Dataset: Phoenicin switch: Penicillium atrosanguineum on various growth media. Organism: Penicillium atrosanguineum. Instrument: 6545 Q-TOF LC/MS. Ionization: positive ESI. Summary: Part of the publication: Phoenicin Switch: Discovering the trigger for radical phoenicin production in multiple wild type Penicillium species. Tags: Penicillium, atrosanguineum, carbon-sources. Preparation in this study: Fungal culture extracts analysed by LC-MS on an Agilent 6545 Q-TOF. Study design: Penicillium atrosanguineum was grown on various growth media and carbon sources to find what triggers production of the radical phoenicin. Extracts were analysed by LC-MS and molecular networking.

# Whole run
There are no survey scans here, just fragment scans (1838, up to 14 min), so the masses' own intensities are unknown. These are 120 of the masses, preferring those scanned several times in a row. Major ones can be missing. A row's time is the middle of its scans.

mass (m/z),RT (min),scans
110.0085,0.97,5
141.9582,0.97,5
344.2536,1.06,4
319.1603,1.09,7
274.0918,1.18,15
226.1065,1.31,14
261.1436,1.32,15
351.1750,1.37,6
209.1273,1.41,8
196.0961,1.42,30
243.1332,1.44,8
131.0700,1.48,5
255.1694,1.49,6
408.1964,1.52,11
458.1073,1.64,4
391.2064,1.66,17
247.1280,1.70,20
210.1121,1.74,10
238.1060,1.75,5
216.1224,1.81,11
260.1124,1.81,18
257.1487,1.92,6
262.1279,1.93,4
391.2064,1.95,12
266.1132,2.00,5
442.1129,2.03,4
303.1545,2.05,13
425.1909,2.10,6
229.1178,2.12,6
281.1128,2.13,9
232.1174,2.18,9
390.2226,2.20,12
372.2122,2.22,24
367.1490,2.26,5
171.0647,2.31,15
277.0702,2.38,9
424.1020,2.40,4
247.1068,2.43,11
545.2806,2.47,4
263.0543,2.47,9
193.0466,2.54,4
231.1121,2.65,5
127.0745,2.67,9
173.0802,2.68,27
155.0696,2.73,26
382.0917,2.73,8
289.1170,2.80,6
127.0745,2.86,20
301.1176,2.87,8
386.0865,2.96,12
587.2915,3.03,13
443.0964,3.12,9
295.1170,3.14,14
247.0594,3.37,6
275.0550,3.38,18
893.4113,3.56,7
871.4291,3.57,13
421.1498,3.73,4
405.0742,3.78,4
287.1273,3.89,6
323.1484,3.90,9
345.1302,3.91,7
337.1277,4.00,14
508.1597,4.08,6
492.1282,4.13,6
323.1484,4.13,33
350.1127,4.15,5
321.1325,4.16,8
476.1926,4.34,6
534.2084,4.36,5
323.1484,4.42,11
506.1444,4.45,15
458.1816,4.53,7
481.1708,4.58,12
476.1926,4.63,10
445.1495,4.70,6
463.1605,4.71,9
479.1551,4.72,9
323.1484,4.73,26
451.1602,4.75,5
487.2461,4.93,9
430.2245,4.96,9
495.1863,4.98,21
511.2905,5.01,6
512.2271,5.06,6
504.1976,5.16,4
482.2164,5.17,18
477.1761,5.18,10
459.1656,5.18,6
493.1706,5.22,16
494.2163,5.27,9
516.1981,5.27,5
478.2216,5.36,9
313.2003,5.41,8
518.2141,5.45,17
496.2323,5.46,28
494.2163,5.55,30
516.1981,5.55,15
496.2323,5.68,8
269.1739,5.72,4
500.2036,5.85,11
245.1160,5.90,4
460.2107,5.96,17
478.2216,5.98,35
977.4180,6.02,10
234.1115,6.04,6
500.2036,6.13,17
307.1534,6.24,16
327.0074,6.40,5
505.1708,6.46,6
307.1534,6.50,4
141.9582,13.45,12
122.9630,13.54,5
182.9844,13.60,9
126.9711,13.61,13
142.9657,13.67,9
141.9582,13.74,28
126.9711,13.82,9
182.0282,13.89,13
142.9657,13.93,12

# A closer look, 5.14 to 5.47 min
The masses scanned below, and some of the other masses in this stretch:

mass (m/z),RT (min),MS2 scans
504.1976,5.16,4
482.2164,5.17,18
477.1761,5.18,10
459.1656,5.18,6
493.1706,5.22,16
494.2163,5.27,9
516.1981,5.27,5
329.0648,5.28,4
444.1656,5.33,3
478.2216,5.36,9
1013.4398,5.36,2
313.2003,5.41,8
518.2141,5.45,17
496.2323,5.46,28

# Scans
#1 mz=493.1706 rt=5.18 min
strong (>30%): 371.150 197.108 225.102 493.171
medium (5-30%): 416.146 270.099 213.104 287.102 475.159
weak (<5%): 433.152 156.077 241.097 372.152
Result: Likely formula C25H24N4O7 ([M+H]+, ion C25H25N4O7+). Class: Carboxylic acids and derivatives.
Candidates for C25H24N4O7 [M+H]+, with the chance of each:
  0.15 CC(=O)OC1(CC(C(=O)O)n2cnc3ccccc3c2=O)c2ccccc2N2C(=O)C(C)(C)N(O)C21 (in silico)
  0.06 CC(=O)ON1C2N(C(=O)C1(C)C)c1ccccc1C2(O)CC(C(=O)O)n1cnc2ccccc2c1=O (in silico)
  0.79 none of these
Peaks:
  493.171: C25H25N4O7+ (precursor)
  475.159: C25H23N4O6+
  433.152: C23H21N4O5+
  416.146: C20H22N3O7+
  287.102: C15H15N2O4+
  270.099: C15H14N2O3+•
  225.102: C14H13N2O+
  213.104: C13H13N2O+
  197.108: C13H13N2+

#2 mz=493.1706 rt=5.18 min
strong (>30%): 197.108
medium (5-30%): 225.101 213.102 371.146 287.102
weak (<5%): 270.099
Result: Likely formula C25H24N4O7 ([M+H]+, ion C25H25N4O7+). Class: Carboxylic acids and derivatives.
Candidates for C25H24N4O7 [M+H]+, with the chance of each:
  0.13 CC(=O)OC1(CC(C(=O)O)n2cnc3ccccc3c2=O)c2ccccc2N2C(=O)C(C)(C)N(O)C21 (in silico)
  0.05 CC(=O)ON1C2N(C(=O)C1(C)C)c1ccccc1C2(O)CC(C(=O)O)n1cnc2ccccc2c1=O (in silico)
  0.82 none of these
Peaks:
  287.102: C15H15N2O4+
  225.101: C14H13N2O+
  213.102: C13H13N2O+
  197.108: C13H13N2+

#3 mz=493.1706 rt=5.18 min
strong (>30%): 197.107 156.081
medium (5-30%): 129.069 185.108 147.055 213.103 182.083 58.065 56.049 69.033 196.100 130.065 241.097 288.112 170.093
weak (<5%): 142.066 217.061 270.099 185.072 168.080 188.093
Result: Likely formula C25H24N4O7 ([M+H]+, ion C25H25N4O7+).
Peaks:
  288.112: C18H14N3O+
  241.097: C14H13N2O2+
  217.061: C11H9N2O3+
  213.103: C13H13N2O+
  197.107: C13H13N2+
  185.108: C12H13N2+
  182.083: C12H10N2+•
  170.093: C7H12N3O2+
  156.081: C11H10N+
  147.055: C8H7N2O+
  130.065: C9H8N+
  129.069: C10H9+
  69.033: C4H5O+
  58.065: C3H8N+
  56.049: C3H6N+

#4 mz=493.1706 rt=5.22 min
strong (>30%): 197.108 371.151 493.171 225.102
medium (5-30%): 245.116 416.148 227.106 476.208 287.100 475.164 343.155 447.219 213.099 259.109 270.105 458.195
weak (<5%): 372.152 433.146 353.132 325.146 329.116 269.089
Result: Likely formula C25H24N4O7 ([M+H]+, ion C25H25N4O7+). Class: Carboxylic acids and derivatives.
Candidates for C25H24N4O7 [M+H]+, with the chance of each:
  0.15 CC(=O)OC1(CC(C(=O)O)n2cnc3ccccc3c2=O)c2ccccc2N2C(=O)C(C)(C)N(O)C21 (in silico)
  0.06 CC(=O)ON1C2N(C(=O)C1(C)C)c1ccccc1C2(O)CC(C(=O)O)n1cnc2ccccc2c1=O (in silico)
  0.79 none of these
Peaks:
  493.171: C25H25N4O7+ (precursor)
  475.164: C25H23N4O6+
  259.109: C14H15N2O3+
  225.102: C14H13N2O+
  213.099: C8H13N4O3+
  197.108: C13H13N2+

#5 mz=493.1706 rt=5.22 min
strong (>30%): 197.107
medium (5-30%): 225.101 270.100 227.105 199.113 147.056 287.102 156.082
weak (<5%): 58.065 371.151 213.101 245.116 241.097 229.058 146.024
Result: Likely formula C25H24N4O7 ([M+H]+, ion C25H25N4O7+).
Candidates for C25H24N4O7 [M+H]+, with the chance of each:
  0.13 CC(=O)OC1(CC(C(=O)O)n2cnc3ccccc3c2=O)c2ccccc2N2C(=O)C(C)(C)N(O)C21 (in silico)
  0.05 CC(=O)ON1C2N(C(=O)C1(C)C)c1ccccc1C2(O)CC(C(=O)O)n1cnc2ccccc2c1=O (in silico)
  0.82 none of these
Peaks:
  287.102: C15H15N2O4+
  270.100: C15H14N2O3+•
  245.116: C15H17O3+
  227.105: C13H13N3O+•
  225.101: C14H13N2O+
  213.101: C13H13N2O+
  197.107: C13H13N2+
  156.082: C11H10N+
  147.056: C8H7N2O+
  58.065: C3H8N+

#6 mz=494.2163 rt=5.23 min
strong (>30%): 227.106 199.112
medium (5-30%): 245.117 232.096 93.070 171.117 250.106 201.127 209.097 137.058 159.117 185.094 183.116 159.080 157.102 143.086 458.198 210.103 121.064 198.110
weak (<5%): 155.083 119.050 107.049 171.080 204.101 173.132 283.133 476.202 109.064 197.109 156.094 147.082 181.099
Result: The ion is C28H32NO7+.
Peaks:
  458.198: C28H28NO5+
  250.106: C13H16NO4+
  245.117: C15H17O3+
  232.096: C13H14NO3+
  227.106: C15H15O2+
  209.097: C15H13O+
  201.127: C14H17O+
  199.112: C14H15O+
  183.116: C14H15+
  171.117: C13H15+
  159.117: C12H15+
  159.080: C11H11O+
  157.102: C12H13+
  143.086: C11H11+
  121.064: C8H9O+
  119.050: C8H7O+
  107.049: C7H7O+
  93.070: C7H9+

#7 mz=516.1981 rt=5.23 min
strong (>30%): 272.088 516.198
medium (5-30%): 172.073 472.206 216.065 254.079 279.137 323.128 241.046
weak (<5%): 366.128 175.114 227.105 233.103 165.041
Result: Likely formula C28H31NO7 ([M+Na]+, ion C28H31NNaO7+).
Peaks:
  516.198: C28H31NNaO7+ (precursor)
  472.206: C27H31NNaO5+
  366.128: C19H21NNaO5+
  323.128: C20H19O4+
  272.088: C13H15NNaO4+
  254.079: C13H13NNaO3+
  241.046: C12H10NaO4+
  216.065: C12H10NO3+
  172.073: C9H11NNaO+

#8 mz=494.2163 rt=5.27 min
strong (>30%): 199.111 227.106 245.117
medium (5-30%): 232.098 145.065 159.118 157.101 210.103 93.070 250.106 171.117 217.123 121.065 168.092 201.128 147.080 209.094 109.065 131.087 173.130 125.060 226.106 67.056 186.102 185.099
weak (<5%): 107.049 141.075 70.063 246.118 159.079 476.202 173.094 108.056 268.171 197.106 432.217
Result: Comes out with scan 7, and together they fit one molecule, C28H31NO7, as [M+Na]+ there and [M+H]+ here. The ion is then C28H32NO7+.
Peaks:
  250.106: C13H16NO4+
  245.117: C15H17O3+
  232.098: C13H14NO3+
  227.106: C15H15O2+
  226.106: C11H16NO4+
  217.123: C14H17O2+
  210.103: C15H14O+•
  201.128: C14H17O+
  199.111: C14H15O+
  171.117: C13H15+
  159.118: C12H15+
  159.079: C11H11O+
  157.101: C12H13+
  147.080: C10H11O+
  145.065: C10H9O+
  125.060: C7H9O2+
  121.065: C8H9O+
  109.065: C7H9O+
  107.049: C7H7O+
  93.070: C7H9+

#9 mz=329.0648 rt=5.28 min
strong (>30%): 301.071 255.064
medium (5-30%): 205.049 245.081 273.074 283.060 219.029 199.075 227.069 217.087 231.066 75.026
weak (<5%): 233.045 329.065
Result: The ion is C17H13O7+.
Peaks:
  329.065: C17H13O7+ (precursor)
  301.071: C16H13O6+
  283.060: C16H11O5+
  273.074: C15H13O5+
  255.064: C15H11O4+
  245.081: C14H13O4+
  231.066: C13H11O4+
  227.069: C14H11O3+
  219.029: C11H7O5+
  205.049: C11H9O4+
  199.075: C13H11O2+

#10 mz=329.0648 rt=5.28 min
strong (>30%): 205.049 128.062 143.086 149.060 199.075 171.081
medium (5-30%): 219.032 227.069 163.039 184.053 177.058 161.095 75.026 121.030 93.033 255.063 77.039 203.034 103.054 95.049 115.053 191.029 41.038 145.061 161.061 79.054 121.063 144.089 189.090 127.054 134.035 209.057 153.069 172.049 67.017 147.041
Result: Ion formula probably C17H13O7+.
Peaks:
  227.069: C14H11O3+
  205.049: C11H9O4+
  203.034: C11H7O4+
  199.075: C13H11O2+
  163.039: C9H7O3+
  153.069: C12H9+
  149.060: C9H9O2+
  128.062: C10H8+•
  127.054: C10H7+
  115.053: C9H7+
  103.054: C8H7+
  95.049: C6H7O+
  93.033: C6H5O+
  79.054: C6H7+
  77.039: C6H5+
  41.038: C3H5+

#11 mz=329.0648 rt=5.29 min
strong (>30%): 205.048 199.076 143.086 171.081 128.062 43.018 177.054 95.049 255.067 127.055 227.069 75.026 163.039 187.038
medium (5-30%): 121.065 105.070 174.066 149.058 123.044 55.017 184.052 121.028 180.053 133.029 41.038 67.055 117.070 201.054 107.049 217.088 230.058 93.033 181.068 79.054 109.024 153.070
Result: Ion formula probably C17H13O7+.
Peaks:
  255.067: C15H11O4+
  230.058: C13H10O4+•
  227.069: C14H11O3+
  205.048: C11H9O4+
  201.054: C12H9O3+
  199.076: C13H11O2+
  187.038: C11H7O3+
  184.052: C12H8O2+•
  177.054: C10H9O3+
  163.039: C9H7O3+
  153.070: C12H9+
  133.029: C8H5O2+
  128.062: C10H8+•
  127.055: C10H7+
  123.044: C7H7O2+
  121.028: C7H5O2+
  117.070: C9H9+
  107.049: C7H7O+
  95.049: C6H7O+
  93.033: C6H5O+
  79.054: C6H7+
  67.055: C5H7+
  55.017: C3H3O+
  43.018: C2H3O+
  41.038: C3H5+

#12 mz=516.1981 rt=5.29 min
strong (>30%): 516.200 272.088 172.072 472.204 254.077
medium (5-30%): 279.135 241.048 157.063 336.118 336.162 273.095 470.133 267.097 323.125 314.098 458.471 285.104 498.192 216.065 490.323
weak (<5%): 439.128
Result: Likely formula C28H31NO7 ([M+Na]+, ion C28H31NNaO7+).
Peaks:
  516.200: C28H31NNaO7+ (precursor)
  336.118: C15H21NaO7+•
  323.125: C18H20NaO4+
  314.098: C15H17NNaO5+
  279.135: C17H20NaO2+
  272.088: C13H15NNaO4+
  254.077: C13H13NNaO3+
  241.048: C12H10NaO4+
  216.065: C12H10NO3+
  172.072: C9H11NNaO+
  157.063: C9H10NaO+

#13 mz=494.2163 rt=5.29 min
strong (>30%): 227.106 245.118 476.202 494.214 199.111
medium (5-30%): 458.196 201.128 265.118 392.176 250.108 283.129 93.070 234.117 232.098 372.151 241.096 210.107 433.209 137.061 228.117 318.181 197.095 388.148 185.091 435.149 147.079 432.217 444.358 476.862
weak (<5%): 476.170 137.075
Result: Elutes with scan 7, and together they fit one molecule, C28H31NO7, as [M+Na]+ there and [M+H]+ here. That would make the ion C28H32NO7+.
Peaks:
  494.214: C28H32NO7+ (precursor)
  458.196: C28H28NO5+
  432.217: C27H30NO4+
  250.108: C13H16NO4+
  245.118: C15H17O3+
  241.096: C11H15NO5+•
  232.098: C13H14NO3+
  227.106: C15H15O2+
  201.128: C14H17O+
  199.111: C14H15O+
  93.070: C7H9+

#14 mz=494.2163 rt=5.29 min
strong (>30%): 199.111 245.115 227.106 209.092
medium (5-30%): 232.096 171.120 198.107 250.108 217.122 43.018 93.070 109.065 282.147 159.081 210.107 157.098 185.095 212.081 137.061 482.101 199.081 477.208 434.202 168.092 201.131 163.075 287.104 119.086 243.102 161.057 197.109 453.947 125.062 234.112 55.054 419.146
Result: Comes out with scan 7, and the two masses fit one molecule, C28H31NO7, as [M+Na]+ there and [M+H]+ here. The ion is then C28H32NO7+.
Peaks:
  419.146: C25H23O6+
  282.147: C18H20NO2+
  250.108: C13H16NO4+
  243.102: C15H15O3+
  234.112: C13H16NO3+
  232.096: C13H14NO3+
  227.106: C15H15O2+
  217.122: C14H17O2+
  199.111: C14H15O+
  199.081: C6H15O7+
  185.095: C13H13O+
  163.075: C10H11O2+
  159.081: C11H11O+
  119.086: C9H11+
  109.065: C7H9O+
  93.070: C7H9+
  55.054: C4H7+
  43.018: C2H3O+

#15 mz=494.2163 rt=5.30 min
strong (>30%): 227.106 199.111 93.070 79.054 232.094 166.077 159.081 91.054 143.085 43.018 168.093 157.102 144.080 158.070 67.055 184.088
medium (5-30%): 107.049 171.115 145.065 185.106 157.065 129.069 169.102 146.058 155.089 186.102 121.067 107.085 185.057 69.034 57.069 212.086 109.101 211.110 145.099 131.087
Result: Comes out with scan 7, and the two masses fit one molecule, C28H31NO7, as [M+Na]+ there and [M+H]+ here. That would make the ion C28H32NO7+.
Peaks:
  227.106: C15H15O2+
  211.110: C15H15O+
  199.111: C14H15O+
  184.088: C13H12O+•
  169.102: C13H13+
  168.093: C13H12+•
  166.077: C13H10+•
  159.081: C11H11O+
  157.065: C11H9O+
  145.065: C10H9O+
  144.080: C10H10N+
  143.085: C11H11+
  129.069: C10H9+
  109.101: C8H13+
  107.085: C8H11+
  107.049: C7H7O+
  93.070: C7H9+
  91.054: C7H7+
  79.054: C6H7+
  69.034: C4H5O+
  57.069: C4H9+
  43.018: C2H3O+

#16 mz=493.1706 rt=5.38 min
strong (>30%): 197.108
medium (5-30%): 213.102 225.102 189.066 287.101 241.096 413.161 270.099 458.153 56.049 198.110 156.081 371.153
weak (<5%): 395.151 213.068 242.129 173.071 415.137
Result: Likely formula C25H24N4O7 ([M+H]+, ion C25H25N4O7+).
Candidates for C25H24N4O7 [M+H]+, with the chance of each:
  0.13 CC(=O)OC1(CC(C(=O)O)n2cnc3ccccc3c2=O)c2ccccc2N2C(=O)C(C)(C)N(O)C21 (in silico)
  0.05 CC(=O)ON1C2N(C(=O)C1(C)C)c1ccccc1C2(O)CC(C(=O)O)n1cnc2ccccc2c1=O (in silico)
  0.82 none of these
Peaks:
  395.151: C24H19N4O2+
  287.101: C15H15N2O4+
  241.096: C14H13N2O2+
  225.102: C14H13N2O+
  213.102: C13H13N2O+
  197.108: C13H13N2+
  189.066: C10H9N2O2+
  156.081: C11H10N+
  56.049: C3H6N+

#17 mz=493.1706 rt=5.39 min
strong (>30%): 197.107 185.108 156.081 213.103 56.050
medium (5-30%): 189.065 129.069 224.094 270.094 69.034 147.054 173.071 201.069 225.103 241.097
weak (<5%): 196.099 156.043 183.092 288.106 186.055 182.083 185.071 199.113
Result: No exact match. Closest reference: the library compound, CC1(C)C(=O)N2c3ccccc3C(O)(CC(C(=O)O)n3cnc4ccccc4c3=O)C2N1O ([M+H]+ 451.1612), shifted by +42.0106 (+C2H2O). So [M+H]+ of C25H24N4O7. The formula is firmer than the structure.
Peaks:
  241.097: C14H13N2O2+
  225.103: C14H13N2O+
  224.094: C14H12N2O+•
  213.103: C13H13N2O+
  197.107: C13H13N2+
  189.065: C10H9N2O2+
  185.108: C12H13N2+
  185.071: C11H9N2O+
  183.092: C12H11N2+
  156.081: C11H10N+
  147.054: C8H7N2O+
  129.069: C10H9+
  69.034: C4H5O+
  56.050: C3H6N+

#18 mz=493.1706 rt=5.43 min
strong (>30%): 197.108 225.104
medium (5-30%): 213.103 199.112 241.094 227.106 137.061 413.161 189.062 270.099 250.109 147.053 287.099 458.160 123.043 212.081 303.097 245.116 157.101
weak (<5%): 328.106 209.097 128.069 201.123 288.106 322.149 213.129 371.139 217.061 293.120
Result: Likely formula C25H24N4O7 ([M+H]+, ion C25H25N4O7+). Class: Carboxylic acids and derivatives.
Peaks:
  328.106: C20H14N3O2+
  303.097: C15H15N2O5+
  287.099: C10H15N4O6+
  270.099: C12H16NO6+
  250.109: C13H16NO4+
  241.094: C9H13N4O4+
  227.106: C15H15O2+
  213.103: C13H13N2O+
  212.081: C12H10N3O+
  209.097: C15H13O+
  201.123: C9H17N2O3+
  197.108: C13H13N2+
  189.062: C5H9N4O4+
  157.101: C12H13+

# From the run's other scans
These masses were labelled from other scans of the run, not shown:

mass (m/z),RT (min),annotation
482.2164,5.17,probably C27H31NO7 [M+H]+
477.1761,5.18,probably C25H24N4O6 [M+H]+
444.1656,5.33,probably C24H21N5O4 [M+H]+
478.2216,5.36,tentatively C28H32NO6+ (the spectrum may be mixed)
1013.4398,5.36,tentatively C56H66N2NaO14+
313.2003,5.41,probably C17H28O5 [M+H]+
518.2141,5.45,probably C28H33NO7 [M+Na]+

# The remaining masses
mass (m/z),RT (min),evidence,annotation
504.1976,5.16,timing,probably [M+Na]+ of the molecule that gives 482.2164 (C27H31NO7)
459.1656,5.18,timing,probably [M+H-H2O]+ of the molecule that gives 477.1761 (C25H24N4O6)
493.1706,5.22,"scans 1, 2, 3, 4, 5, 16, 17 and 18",probably C25H24N4O7 [M+H]+
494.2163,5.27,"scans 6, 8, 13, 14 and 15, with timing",probably [M+H]+ of the molecule that gives 516.1981 (C28H31NO7)
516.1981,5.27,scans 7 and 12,probably C28H31NO7 [M+Na]+
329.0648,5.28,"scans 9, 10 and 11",C17H13O7+
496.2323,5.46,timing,probably [M+H]+ of the molecule that gives 518.2141 (C28H33NO7)

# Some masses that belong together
- At 5.17 min, 2 masses probably come from one molecule, C27H31NO7: 482.2164 [M+H]+ and 504.1976 [M+Na]+.
- At 5.18 min, 2 masses probably come from one molecule, C25H24N4O6: 477.1761 [M+H]+ and 459.1656 [M+H-H2O]+.
- At 5.27 min, 2 masses probably come from one molecule, C28H31NO7: 516.1981 [M+Na]+ and 494.2163 [M+H]+.
- At 5.45 min, 2 masses probably come from one molecule, C28H33NO7: 518.2141 [M+Na]+ and 496.2323 [M+H]+.